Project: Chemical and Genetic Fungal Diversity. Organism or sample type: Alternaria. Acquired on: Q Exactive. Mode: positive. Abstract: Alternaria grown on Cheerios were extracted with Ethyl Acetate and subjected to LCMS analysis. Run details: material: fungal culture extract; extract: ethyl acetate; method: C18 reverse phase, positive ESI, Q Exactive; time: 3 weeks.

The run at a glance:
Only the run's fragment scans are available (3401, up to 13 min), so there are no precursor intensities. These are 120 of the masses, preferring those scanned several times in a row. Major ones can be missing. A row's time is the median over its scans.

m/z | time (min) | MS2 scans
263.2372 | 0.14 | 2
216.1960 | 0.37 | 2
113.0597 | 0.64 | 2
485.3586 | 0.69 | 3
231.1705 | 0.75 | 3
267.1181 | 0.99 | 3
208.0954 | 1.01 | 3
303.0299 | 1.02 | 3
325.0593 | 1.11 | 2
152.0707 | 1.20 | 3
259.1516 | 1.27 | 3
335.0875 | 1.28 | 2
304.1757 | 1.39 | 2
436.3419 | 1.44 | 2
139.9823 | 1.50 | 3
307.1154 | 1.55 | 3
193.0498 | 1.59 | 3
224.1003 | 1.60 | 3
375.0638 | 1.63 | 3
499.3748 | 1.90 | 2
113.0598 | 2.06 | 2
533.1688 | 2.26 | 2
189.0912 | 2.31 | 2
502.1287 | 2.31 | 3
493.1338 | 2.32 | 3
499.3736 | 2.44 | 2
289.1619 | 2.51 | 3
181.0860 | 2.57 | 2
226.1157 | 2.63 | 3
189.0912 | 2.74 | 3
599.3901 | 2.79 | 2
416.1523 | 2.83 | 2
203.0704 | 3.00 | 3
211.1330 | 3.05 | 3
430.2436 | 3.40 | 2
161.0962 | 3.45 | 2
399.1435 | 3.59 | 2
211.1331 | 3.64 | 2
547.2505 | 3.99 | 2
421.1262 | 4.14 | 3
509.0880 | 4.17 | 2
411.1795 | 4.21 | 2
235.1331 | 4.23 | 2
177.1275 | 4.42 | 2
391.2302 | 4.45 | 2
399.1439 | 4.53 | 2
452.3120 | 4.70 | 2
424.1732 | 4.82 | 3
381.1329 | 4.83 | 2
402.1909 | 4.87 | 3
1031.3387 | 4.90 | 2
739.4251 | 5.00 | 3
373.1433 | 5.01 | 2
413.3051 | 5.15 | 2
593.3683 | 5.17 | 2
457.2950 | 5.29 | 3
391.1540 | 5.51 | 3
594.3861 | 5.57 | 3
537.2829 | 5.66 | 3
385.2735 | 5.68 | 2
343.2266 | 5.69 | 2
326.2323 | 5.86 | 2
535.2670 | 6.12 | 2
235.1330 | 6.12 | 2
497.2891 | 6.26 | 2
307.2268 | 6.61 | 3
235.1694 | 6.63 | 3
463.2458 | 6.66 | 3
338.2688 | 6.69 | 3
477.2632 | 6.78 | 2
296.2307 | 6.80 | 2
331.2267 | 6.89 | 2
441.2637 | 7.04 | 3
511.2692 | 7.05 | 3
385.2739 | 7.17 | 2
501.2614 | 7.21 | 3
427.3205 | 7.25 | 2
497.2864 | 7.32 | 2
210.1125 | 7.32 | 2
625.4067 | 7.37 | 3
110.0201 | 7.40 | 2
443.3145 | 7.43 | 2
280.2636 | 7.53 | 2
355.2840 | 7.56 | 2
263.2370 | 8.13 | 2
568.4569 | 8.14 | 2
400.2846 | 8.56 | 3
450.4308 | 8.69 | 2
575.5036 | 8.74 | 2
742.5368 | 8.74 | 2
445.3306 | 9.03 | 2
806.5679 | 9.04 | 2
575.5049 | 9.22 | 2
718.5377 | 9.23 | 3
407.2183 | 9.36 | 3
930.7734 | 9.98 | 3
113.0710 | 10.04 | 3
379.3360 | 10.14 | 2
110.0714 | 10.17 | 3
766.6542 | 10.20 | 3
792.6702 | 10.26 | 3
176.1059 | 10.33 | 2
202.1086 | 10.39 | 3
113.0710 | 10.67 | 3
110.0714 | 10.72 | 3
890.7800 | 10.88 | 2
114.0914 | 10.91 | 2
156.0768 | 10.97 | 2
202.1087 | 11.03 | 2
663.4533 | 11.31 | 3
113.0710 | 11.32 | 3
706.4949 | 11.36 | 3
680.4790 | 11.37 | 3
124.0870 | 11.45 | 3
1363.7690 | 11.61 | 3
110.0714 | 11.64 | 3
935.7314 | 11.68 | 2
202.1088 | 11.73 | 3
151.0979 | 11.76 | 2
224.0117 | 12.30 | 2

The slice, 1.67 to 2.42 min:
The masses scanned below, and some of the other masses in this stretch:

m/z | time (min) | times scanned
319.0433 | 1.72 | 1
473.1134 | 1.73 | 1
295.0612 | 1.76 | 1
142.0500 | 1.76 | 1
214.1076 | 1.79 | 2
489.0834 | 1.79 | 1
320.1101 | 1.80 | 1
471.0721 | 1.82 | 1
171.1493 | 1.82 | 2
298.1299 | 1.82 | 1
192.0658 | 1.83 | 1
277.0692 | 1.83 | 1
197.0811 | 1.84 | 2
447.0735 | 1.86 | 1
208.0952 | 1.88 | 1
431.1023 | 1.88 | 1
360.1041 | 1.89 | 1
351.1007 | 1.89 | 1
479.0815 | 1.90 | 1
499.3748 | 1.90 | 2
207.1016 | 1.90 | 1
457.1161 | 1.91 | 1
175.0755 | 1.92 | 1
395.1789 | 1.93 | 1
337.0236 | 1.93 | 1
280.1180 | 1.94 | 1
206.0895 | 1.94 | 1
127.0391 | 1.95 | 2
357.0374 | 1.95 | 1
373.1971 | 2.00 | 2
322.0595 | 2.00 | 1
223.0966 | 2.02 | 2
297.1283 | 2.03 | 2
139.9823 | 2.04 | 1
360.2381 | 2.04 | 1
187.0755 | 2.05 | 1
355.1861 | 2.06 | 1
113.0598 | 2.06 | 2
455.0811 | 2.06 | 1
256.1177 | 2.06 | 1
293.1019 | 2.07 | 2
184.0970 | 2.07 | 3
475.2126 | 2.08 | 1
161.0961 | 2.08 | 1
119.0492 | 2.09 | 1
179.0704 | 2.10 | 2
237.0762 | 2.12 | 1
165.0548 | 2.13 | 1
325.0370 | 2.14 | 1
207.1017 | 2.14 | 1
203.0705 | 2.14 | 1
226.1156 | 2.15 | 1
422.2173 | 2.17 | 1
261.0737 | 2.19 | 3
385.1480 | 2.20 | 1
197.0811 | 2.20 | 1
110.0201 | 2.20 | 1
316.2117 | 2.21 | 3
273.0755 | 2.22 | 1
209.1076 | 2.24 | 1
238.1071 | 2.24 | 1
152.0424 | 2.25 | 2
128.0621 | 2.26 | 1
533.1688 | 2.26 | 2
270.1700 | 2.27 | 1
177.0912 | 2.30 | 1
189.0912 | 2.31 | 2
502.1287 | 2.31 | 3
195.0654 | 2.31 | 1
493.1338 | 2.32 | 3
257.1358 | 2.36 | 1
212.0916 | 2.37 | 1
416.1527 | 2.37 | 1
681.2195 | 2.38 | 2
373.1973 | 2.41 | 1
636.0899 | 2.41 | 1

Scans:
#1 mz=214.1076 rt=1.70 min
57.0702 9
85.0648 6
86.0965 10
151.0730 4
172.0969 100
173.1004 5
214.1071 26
Ion formula C10H16NO4+; adduct and structure open.
Assigned peaks:
  57.0702 = C4H9+
  85.0648 = C5H9O+
  86.0965 = C5H12N+
  172.0969 = C8H14NO3+ (loss of C2H2O)
  214.1071 = C10H16NO4+ (precursor)

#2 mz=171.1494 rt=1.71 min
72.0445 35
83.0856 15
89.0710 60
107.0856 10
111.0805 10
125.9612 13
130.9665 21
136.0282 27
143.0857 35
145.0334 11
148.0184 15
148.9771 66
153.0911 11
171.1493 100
Best ion formula, uncertain: C9H19N2O+.

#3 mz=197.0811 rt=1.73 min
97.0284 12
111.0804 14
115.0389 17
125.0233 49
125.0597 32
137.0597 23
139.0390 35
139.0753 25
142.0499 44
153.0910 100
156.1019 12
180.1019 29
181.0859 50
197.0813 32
Ion formula C10H13O4+; adduct and structure open.
Assigned peaks:
  97.0284 = C5H5O2+
  111.0804 = C7H11O+ (loss of C3H2O3)
  115.0389 = C5H7O3+ (loss of C5H6O)
  125.0233 = C6H5O3+ (loss of C4H8O)
  125.0597 = C7H9O2+ (loss of C3H4O2)
  137.0597 = C8H9O2+ (loss of C2H4O2)
  139.0390 = C7H7O3+ (loss of C3H6O)
  139.0753 = C8H11O2+ (loss of C2H2O2)
  153.0910 = C9H13O2+ (loss of CO2)
  197.0813 = C10H13O4+ (precursor)

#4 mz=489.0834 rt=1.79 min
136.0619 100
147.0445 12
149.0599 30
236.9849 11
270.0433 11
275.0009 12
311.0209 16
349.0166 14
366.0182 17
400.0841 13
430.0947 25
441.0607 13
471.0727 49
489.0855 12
Ranked ion formulas (unconfirmed): C17H16F2KN8O5+, score 0.30. Neutral losses: H2O to 471.0727. Small ions: 136.0619 C5H6N5+.

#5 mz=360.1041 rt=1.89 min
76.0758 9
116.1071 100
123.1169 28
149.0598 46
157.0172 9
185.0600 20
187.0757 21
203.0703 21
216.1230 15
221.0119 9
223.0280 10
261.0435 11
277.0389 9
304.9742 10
Ranked ion formulas (unconfirmed): C13H18N3O9+, score 0.53. Top candidate: [M+H]+ of C13H17N3O9. If C13H18N3O9+: fragment formulas: 216.1230 C10H18NO4+, 203.0703 C12H11O3+, 187.0757 C12H11O2+, 185.0600 C12H9O2+, 149.0598 C9H9O2+, 123.1169 C9H15+, 116.1071 C6H14NO+, 76.0758 C3H10NO+.

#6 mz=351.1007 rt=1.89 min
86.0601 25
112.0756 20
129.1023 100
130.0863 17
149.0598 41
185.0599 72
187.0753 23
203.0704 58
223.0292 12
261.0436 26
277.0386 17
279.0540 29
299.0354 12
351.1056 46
Best ion formula, uncertain: C16H19N2O5S+.
Assigned peaks:
  86.0601 = C4H8NO+
  112.0756 = C6H10NO+
  129.1023 = C6H13N2O+
  130.0863 = C6H12NO2+
  149.0598 = C9H9O2+
  187.0753 = C12H11O2+
  203.0704 = C12H11O3+
  223.0292 = C10H9NO3S+•

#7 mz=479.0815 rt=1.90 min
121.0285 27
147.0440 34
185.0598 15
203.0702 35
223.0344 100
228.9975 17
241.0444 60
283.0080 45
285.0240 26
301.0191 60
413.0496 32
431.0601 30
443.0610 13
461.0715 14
Neutral losses: H2O to 461.0715, 2 H2O to 443.0610.

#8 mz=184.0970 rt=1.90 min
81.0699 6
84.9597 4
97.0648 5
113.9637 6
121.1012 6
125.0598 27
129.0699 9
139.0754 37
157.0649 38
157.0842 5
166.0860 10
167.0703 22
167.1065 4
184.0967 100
Likely formula C9H13NO3 ([M+H]+, ion C9H14NO3+).
Candidates for C9H13NO3 [M+H]+, with the chance of each:
  19% 3-Aipta, CC(=O)C1=C(O)C(C(C)C)NC1=O
  81% not listed
Assigned peaks:
  81.0699 = C6H9+
  97.0648 = C6H9O+ (loss of C3H5NO2)
  125.0598 = C7H9O2+ (loss of C2H5NO)
  139.0754 = C8H11O2+ (loss of CH3NO)
  166.0860 = C9H12NO2+ (loss of H2O)
  167.0703 = C9H11O3+ (loss of NH3)
  184.0967 = C9H14NO3+ (precursor)

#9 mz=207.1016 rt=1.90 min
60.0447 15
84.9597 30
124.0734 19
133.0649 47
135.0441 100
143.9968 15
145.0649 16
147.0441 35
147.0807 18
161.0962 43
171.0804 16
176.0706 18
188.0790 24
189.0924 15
Ion formula C12H15O3+; adduct and structure open.
Assigned peaks:
  133.0649 = C9H9O+ (loss of C3H6O2)
  135.0441 = C8H7O2+ (loss of C4H8O)
  145.0649 = C10H9O+ (loss of C2H6O2)
  147.0441 = C9H7O2+ (loss of C3H8O)
  147.0807 = C10H11O+ (loss of C2H4O2)
  161.0962 = C11H13O+ (loss of CH2O2)
  171.0804 = C12H11O+ (loss of 2 H2O)

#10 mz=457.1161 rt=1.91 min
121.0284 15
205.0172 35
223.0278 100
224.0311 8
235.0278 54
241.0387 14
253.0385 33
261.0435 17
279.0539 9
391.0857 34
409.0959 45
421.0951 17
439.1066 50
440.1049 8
Neutral losses: H2O to 439.1066, 2 H2O to 421.0951.

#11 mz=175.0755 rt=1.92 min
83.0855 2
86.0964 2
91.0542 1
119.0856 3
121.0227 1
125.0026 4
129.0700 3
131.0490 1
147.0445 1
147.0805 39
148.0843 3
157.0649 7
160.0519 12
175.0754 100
Ion formula C11H11O2+; adduct and structure open.
Candidates for C11H10O2 [M+H]+, with the chance of each:
  15% Menadiol, Cc1cc(O)c2ccccc2c1O
  85% not listed
Assigned peaks:
  119.0856 = C9H11+ (loss of C2O2)
  129.0700 = C10H9+ (loss of CH2O2)
  147.0805 = C10H11O+ (loss of CO)
  157.0649 = C11H9O+ (loss of H2O)
  160.0519 = C10H8O2+•
  175.0754 = C11H11O2+ (precursor)

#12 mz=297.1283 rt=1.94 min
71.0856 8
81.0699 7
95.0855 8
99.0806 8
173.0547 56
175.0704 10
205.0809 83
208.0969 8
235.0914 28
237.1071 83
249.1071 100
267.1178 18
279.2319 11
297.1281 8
Best ion formula, uncertain: C9H18N6NaO4+.
Candidates for C9H18N6O4 [M+Na]+, with the chance of each:
  8% COCNc1nc(NCOC)nc(N(CO)CO)n1
  7% COCN(COC)c1nc(N)nc(N(CO)CO)n1
  7% COCN(CO)c1nc(N)nc(N(CO)COC)n1 (in silico)
  78% not listed
Assigned peaks:
  71.0856 = C5H11+
  205.0809 = C6H10N6NaO+ (loss of C3H8O3)
  235.0914 = C7H12N6NaO2+ (loss of C2H6O2)
  237.1071 = C7H14N6NaO2+ (loss of C2H4O2)
  249.1071 = C8H14N6NaO2+ (loss of CH4O2)
  267.1178 = C8H16N6NaO3+ (loss of CH2O)
  297.1281 = C9H18N6NaO4+ (precursor)

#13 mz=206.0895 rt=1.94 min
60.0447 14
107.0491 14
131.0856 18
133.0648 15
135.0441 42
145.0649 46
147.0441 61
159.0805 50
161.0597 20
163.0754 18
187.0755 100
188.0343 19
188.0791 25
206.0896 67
Likely formula C12H12O3 ([M+H]+, ion C12H13O3+). What was isolated is the M+1 isotope of that ion.

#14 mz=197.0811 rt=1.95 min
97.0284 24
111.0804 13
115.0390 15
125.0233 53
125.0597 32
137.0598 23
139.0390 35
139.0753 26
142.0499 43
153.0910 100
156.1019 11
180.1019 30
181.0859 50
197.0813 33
Ion formula C10H13O4+; adduct and structure open.
Assigned peaks:
  97.0284 = C5H5O2+
  111.0804 = C7H11O+ (loss of C3H2O3)
  115.0390 = C5H7O3+ (loss of C5H6O)
  125.0233 = C6H5O3+ (loss of C4H8O)
  125.0597 = C7H9O2+ (loss of C3H4O2)
  137.0598 = C8H9O2+ (loss of C2H4O2)
  139.0390 = C7H7O3+ (loss of C3H6O)
  139.0753 = C8H11O2+ (loss of C2H2O2)
  153.0910 = C9H13O2+ (loss of CO2)
  197.0813 = C10H13O4+ (precursor)

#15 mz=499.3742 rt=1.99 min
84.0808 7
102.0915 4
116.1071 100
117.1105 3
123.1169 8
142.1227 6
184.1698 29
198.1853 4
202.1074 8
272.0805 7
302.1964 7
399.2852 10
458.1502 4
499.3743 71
Likely formula C27H50N2O6 ([M+H]+, ion C27H51N2O6+).
Assigned peaks:
  84.0808 = C5H10N+
  116.1071 = C6H14NO+
  123.1169 = C9H15+
  142.1227 = C8H16NO+
  184.1698 = C11H22NO+
  198.1853 = C12H24NO+
  202.1074 = C9H16NO4+
  302.1964 = C15H28NO5+
  399.2852 = C21H39N2O5+
  499.3743 = C27H51N2O6+ (precursor)

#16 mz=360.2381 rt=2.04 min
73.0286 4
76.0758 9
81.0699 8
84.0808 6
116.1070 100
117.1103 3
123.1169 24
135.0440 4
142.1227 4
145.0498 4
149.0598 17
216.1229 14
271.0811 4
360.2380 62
Likely formula C18H33NO6 ([M+H]+, ion C18H34NO6+).
Assigned peaks:
  76.0758 = C3H10NO+
  81.0699 = C6H9+
  84.0808 = C5H10N+
  116.1070 = C6H14NO+
  123.1169 = C9H15+
  135.0440 = C8H7O2+
  142.1227 = C8H16NO+
  145.0498 = C6H9O4+
  149.0598 = C9H9O2+
  216.1229 = C10H18NO4+
  360.2380 = C18H34NO6+ (precursor)

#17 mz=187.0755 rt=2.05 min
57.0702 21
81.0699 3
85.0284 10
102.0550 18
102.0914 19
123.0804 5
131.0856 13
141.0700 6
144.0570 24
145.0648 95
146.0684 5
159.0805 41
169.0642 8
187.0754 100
Ion formula C12H11O2+; adduct and structure open.
Assigned peaks:
  85.0284 = C4H5O2+
  131.0856 = C10H11+ (loss of C2O2)
  141.0700 = C11H9+ (loss of CH2O2)
  144.0570 = C10H8O+•
  145.0648 = C10H9O+ (loss of C2H2O)
  159.0805 = C11H11O+ (loss of CO)
  169.0642 = C12H9O+ (loss of H2O)
  187.0754 = C12H11O2+ (precursor)

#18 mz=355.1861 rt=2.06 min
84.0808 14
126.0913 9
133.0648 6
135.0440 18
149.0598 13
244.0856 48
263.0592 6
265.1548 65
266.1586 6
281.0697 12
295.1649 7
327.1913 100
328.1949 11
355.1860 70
Best ion formula, uncertain: C17H27N2O6+.
Assigned peaks:
  84.0808 = C5H10N+
  126.0913 = C7H12NO+
  133.0648 = C9H9O+
  135.0440 = C8H7O2+
  149.0598 = C9H9O2+
  265.1548 = C14H21N2O3+ (loss of C3H6O3)
  295.1649 = C15H23N2O4+ (loss of C2H4O2)
  327.1913 = C16H27N2O5+ (loss of CO)
  355.1860 = C17H27N2O6+ (precursor)

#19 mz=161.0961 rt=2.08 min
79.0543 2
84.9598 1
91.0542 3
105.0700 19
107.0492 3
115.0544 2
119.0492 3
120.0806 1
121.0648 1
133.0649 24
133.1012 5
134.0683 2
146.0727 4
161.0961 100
Ion formula C11H13O+; adduct and structure open.
Assigned peaks:
  79.0543 = C6H7+ (loss of C5H6O)
  91.0542 = C7H7+ (loss of C4H6O)
  105.0700 = C8H9+ (loss of C3H4O)
  107.0492 = C7H7O+ (loss of C4H6)
  115.0544 = C9H7+ (loss of C2H6O)
  119.0492 = C8H7O+ (loss of C3H6)
  121.0648 = C8H9O+ (loss of C3H4)
  133.0649 = C9H9O+ (loss of C2H4)
  133.1012 = C10H13+ (loss of CO)
  146.0727 = C10H10O+•
  161.0961 = C11H13O+ (precursor)

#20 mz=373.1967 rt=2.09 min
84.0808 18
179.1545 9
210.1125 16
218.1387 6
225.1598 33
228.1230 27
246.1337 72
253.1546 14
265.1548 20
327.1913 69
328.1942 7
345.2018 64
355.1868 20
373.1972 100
Ion formula C17H29N2O7+; adduct and structure open.
Assigned peaks:
  84.0808 = C5H10N+
  179.1545 = C11H19N2+
  210.1125 = C11H16NO3+
  218.1387 = C10H20NO4+
  225.1598 = C12H21N2O2+
  228.1230 = C11H18NO4+
  246.1337 = C11H20NO5+
  253.1546 = C13H21N2O3+
  265.1548 = C14H21N2O3+
  327.1913 = C16H27N2O5+ (loss of CH2O2)
  345.2018 = C16H29N2O6+ (loss of CO)
  355.1868 = C17H27N2O6+ (loss of H2O)
  373.1972 = C17H29N2O7+ (precursor)

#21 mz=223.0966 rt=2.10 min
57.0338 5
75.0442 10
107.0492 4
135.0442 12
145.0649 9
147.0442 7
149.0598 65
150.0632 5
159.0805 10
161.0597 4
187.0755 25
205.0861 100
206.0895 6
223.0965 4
Likely formula C12H14O4 ([M+H]+, ion C12H15O4+).
Assigned peaks:
  57.0338 = C3H5O+
  75.0442 = C3H7O2+
  107.0492 = C7H7O+
  135.0442 = C8H7O2+ (loss of C4H8O2)
  145.0649 = C10H9O+ (loss of C2H6O3)
  147.0442 = C9H7O2+ (loss of C3H8O2)
  149.0598 = C9H9O2+ (loss of C3H6O2)
  159.0805 = C11H11O+ (loss of CH2O2 + H2O)
  187.0755 = C12H11O2+ (loss of 2 H2O)
  205.0861 = C12H13O3+ (loss of H2O)
  223.0965 = C12H15O4+ (precursor)

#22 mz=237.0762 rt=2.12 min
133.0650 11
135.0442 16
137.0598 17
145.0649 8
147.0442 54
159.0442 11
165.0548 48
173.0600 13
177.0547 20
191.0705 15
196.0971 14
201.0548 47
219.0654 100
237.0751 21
Likely formula C12H12O5 ([M+H]+, ion C12H13O5+).
Assigned peaks:
  133.0650 = C9H9O+
  135.0442 = C8H7O2+
  137.0598 = C8H9O2+
  145.0649 = C10H9O+ (loss of C2H4O4)
  147.0442 = C9H7O2+ (loss of C3H6O3)
  159.0442 = C10H7O2+ (loss of C2H6O3)
  165.0548 = C9H9O3+ (loss of C3H4O2)
  173.0600 = C11H9O2+ (loss of CH2O2 + H2O)
  177.0547 = C10H9O3+ (loss of C2H4O2)
  191.0705 = C11H11O3+ (loss of CH2O2)
  201.0548 = C12H9O3+ (loss of 2 H2O)
  219.0654 = C12H11O4+ (loss of H2O)
  237.0751 = C12H13O5+ (precursor)

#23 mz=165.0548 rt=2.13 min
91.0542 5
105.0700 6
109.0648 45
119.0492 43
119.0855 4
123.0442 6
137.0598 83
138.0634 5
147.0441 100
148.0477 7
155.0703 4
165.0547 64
Ion formula C9H9O3+; adduct and structure open.
Assigned peaks:
  91.0542 = C7H7+ (loss of C2H2O3)
  109.0648 = C7H9O+ (loss of C2O2)
  119.0492 = C8H7O+ (loss of CH2O2)
  123.0442 = C7H7O2+ (loss of C2H2O)
  137.0598 = C8H9O2+ (loss of CO)
  147.0441 = C9H7O2+ (loss of H2O)
  165.0547 = C9H9O3+ (precursor)

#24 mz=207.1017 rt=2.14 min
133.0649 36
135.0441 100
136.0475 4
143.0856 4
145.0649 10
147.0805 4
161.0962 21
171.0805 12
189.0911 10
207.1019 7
Ion formula C12H15O3+; adduct and structure open.
Assigned peaks:
  133.0649 = C9H9O+ (loss of C3H6O2)
  135.0441 = C8H7O2+ (loss of C4H8O)
  143.0856 = C11H11+ (loss of CH2O2 + H2O)
  145.0649 = C10H9O+ (loss of C2H6O2)
  161.0962 = C11H13O+ (loss of CH2O2)
  171.0805 = C12H11O+ (loss of 2 H2O)
  189.0911 = C12H13O2+ (loss of H2O)
  207.1019 = C12H15O3+ (precursor)

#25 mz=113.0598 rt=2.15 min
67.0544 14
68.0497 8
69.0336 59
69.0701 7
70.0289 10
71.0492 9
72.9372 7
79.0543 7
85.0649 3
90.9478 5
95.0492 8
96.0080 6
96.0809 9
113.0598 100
Ion formula C6H9O2+; adduct and structure open.
Candidates for C6H10O3 [M+H-H2O]+, with the chance of each:
  14% (Hydroxyethyl)methacrylate, C=C(C)C(=O)OCCO
  86% not listed
Assigned peaks:
  67.0544 = C5H7+ (loss of CH2O2)
  69.0336 = C4H5O+ (loss of C2H4O)
  69.0701 = C5H9+ (loss of CO2)
  71.0492 = C4H7O+ (loss of C2H2O)
  85.0649 = C5H9O+ (loss of CO)
  95.0492 = C6H7O+ (loss of H2O)
  113.0598 = C6H9O2+ (precursor)

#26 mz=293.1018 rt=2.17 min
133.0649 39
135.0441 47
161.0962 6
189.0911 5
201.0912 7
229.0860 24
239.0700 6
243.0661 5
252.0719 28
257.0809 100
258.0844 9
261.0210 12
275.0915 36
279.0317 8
Likely formula C15H16O6 ([M+H]+, ion C15H17O6+).
Candidates for C15H16O6 [M+H]+, with the chance of each:
  49% Altenuene, COc1cc(O)c2c(c1)C1=CC(O)C(O)CC1(C)OC2=O
  51% not listed
Assigned peaks:
  133.0649 = C9H9O+
  135.0441 = C8H7O2+
  161.0962 = C11H13O+
  189.0911 = C12H13O2+
  201.0912 = C13H13O2+ (loss of C2H4O4)
  229.0860 = C14H13O3+ (loss of CH2O2 + H2O)
  239.0700 = C15H11O3+ (loss of 3 H2O)
  243.0661 = C14H11O4+
  257.0809 = C15H13O4+ (loss of 2 H2O)
  275.0915 = C15H15O5+ (loss of H2O)

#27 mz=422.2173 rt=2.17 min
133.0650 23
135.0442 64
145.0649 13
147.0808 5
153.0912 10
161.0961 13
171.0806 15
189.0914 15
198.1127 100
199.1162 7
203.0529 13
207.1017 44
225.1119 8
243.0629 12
Ion formula C22H32NO7+; adduct and structure open.
Assigned peaks:
  133.0650 = C9H9O+
  135.0442 = C8H7O2+
  145.0649 = C10H9O+
  147.0808 = C10H11O+
  153.0912 = C9H13O2+
  161.0961 = C11H13O+
  171.0806 = C12H11O+
  189.0914 = C12H13O2+
  198.1127 = C10H16NO3+
  207.1017 = C12H15O3+
  225.1119 = C12H17O4+

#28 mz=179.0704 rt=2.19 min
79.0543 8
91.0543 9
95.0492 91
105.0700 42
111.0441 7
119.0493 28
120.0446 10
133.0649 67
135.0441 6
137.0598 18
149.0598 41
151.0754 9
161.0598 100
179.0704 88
Likely formula C10H10O3 ([M+H]+, ion C10H11O3+).
Assigned peaks:
  79.0543 = C6H7+
  91.0543 = C7H7+ (loss of C3H4O3)
  95.0492 = C6H7O+ (loss of C4H4O2)
  105.0700 = C8H9+ (loss of C2H2O3)
  111.0441 = C6H7O2+ (loss of C4H4O)
  119.0493 = C8H7O+ (loss of C2H4O2)
  133.0649 = C9H9O+ (loss of CH2O2)
  135.0441 = C8H7O2+ (loss of C2H4O)
  137.0598 = C8H9O2+ (loss of C2H2O)
  149.0598 = C9H9O2+ (loss of CH2O)
  151.0754 = C9H11O2+ (loss of CO)
  161.0598 = C10H9O2+ (loss of H2O)
  179.0704 = C10H11O3+ (precursor)

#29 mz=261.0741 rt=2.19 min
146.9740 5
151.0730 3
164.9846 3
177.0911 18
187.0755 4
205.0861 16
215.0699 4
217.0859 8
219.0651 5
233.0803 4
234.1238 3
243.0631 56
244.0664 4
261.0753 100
Best ion formula, uncertain: C14H13O5+.

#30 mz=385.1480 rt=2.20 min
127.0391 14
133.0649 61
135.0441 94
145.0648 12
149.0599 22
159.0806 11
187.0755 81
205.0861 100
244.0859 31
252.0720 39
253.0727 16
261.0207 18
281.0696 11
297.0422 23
Small ions: 127.0391 C6H7O3+.

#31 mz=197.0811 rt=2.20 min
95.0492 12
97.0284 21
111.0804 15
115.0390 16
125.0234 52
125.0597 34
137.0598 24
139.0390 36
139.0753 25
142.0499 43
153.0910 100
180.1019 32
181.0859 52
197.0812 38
Ion formula C10H13O4+; adduct and structure open.
Assigned peaks:
  95.0492 = C6H7O+
  97.0284 = C5H5O2+
  111.0804 = C7H11O+ (loss of C3H2O3)
  115.0390 = C5H7O3+ (loss of C5H6O)
  125.0234 = C6H5O3+ (loss of C4H8O)
  125.0597 = C7H9O2+ (loss of C3H4O2)
  137.0598 = C8H9O2+ (loss of C2H4O2)
  139.0390 = C7H7O3+ (loss of C3H6O)
  139.0753 = C8H11O2+ (loss of C2H2O2)
  153.0910 = C9H13O2+ (loss of CO2)
  197.0812 = C10H13O4+ (precursor)

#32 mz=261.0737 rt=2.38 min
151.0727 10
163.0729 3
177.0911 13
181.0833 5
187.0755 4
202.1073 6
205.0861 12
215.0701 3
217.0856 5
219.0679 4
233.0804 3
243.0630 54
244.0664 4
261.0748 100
Best ion formula, uncertain: C14H13O5+.

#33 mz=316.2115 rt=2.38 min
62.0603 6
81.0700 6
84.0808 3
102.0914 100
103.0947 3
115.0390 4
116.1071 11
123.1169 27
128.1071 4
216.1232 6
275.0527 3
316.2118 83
Tentatively COC(=O)CCC(=O)OCCN1C(C)(C)CC(O)CC1(C)C or a related isomer (C16H29NO5, [M+H]+). Class: Fatty Acyls.
Candidates for C16H29NO5 [M+H]+, with the chance of each:
  21% COC(=O)CCC(=O)OCCN1C(C)(C)CC(O)CC1(C)C
  6% C=C(CC(=O)OC)OOCCN1C(C)(C)CC(O)CC1(C)C
  5% COC(=O)CCC(=O)OCCN1C(C)(C)CCC(O)C1(C)C
  3% COC(=O)CCC(=O)OC1CC(C)(C)N(CCO)C(C)(C)C1 (in silico)
  65% not listed
Assigned peaks:
  62.0603 = C2H8NO+
  81.0700 = C6H9+
  102.0914 = C5H12NO+
  116.1071 = C6H14NO+
  123.1169 = C9H15+
  216.1232 = C10H18NO4+
  316.2118 = C16H30NO5+ (precursor)

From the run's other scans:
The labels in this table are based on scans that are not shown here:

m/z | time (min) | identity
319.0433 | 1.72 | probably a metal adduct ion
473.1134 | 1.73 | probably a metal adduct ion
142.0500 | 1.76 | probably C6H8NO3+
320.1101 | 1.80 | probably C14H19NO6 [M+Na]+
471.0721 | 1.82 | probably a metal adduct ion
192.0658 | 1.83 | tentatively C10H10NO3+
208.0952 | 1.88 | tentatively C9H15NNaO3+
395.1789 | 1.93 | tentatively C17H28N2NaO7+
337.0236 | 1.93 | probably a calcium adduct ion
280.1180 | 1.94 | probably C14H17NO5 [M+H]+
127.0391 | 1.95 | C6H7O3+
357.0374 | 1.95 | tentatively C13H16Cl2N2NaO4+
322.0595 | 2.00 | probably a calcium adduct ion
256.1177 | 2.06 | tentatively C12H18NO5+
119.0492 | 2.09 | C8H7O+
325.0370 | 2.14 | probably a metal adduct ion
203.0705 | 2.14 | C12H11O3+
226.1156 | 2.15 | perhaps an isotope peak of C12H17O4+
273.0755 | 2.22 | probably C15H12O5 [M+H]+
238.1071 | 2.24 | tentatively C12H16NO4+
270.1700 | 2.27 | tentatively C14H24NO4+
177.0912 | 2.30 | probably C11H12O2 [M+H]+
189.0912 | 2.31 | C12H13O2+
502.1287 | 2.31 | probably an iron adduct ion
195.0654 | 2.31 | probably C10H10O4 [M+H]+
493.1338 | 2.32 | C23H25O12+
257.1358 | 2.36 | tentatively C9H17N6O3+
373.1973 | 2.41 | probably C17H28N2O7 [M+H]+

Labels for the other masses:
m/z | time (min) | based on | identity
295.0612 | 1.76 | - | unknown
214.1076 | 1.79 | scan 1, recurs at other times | C10H16NO4+ (perhaps background, or a peak's tail)
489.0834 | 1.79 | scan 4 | unknown
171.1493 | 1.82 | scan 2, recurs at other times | tentatively C9H19N2O+ (perhaps background, or a peak's tail)
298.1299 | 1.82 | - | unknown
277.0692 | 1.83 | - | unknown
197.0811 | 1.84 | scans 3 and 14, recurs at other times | C10H13O4+ (perhaps background, or a peak's tail)
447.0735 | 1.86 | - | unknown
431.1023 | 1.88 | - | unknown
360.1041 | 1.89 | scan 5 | unknown
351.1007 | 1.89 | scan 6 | tentatively C16H19N2O5S+
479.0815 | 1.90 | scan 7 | unknown
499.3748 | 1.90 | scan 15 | probably C27H50N2O6 [M+H]+
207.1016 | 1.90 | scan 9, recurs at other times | C12H15O3+ (perhaps background, or a peak's tail)
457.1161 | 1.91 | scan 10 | unknown
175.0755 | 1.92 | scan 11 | C11H11O2+
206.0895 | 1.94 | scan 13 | perhaps an isotope peak of C12H13O3+
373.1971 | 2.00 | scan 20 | C17H29N2O7+
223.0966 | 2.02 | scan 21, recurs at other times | probably C12H14O4 [M+H]+ (perhaps background, or a peak's tail)
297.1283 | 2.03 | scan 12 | tentatively C9H18N6NaO4+
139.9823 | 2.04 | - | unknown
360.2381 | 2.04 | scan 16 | probably C18H33NO6 [M+H]+
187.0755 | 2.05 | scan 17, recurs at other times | C12H11O2+ (perhaps background, or a peak's tail)
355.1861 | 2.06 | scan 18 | tentatively C17H27N2O6+
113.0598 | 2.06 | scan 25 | C6H9O2+
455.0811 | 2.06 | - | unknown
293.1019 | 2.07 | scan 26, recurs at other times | probably C15H16O6 [M+H]+ (perhaps background, or a peak's tail)
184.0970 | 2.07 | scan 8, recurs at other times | probably C9H13NO3 [M+H]+ (perhaps background, or a peak's tail)
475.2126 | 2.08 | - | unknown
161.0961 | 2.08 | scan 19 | C11H13O+
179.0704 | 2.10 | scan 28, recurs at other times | probably C10H10O3 [M+H]+ (perhaps background, or a peak's tail)
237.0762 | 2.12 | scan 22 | probably C12H12O5 [M+H]+
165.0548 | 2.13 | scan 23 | C9H9O3+
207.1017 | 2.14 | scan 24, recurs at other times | C12H15O3+ (perhaps background, or a peak's tail)
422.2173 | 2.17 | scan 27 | C22H32NO7+
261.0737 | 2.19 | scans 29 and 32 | tentatively C14H13O5+
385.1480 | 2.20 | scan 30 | unknown
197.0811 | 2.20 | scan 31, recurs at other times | C10H13O4+ (perhaps background, or a peak's tail)
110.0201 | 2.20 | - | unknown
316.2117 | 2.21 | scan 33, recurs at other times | tentatively COC(=O)CCC(=O)OCCN1C(C)(C)CC(O)CC1(C)C or an isomer, C16H29NO5 [M+H]+, usually a lab contaminant (perhaps background, or a peak's tail)
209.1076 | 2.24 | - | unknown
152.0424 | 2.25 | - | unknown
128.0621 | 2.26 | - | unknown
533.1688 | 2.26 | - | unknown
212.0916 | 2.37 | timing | probably [M+NH4]+ of the molecule that gives 195.0654 (C10H10O4)
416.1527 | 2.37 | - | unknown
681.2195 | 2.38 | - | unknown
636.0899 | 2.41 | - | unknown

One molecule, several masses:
- At 2.31 min, 2 masses probably come from one molecule, C10H10O4: 195.0654 [M+H]+ and 212.0916 [M+NH4]+.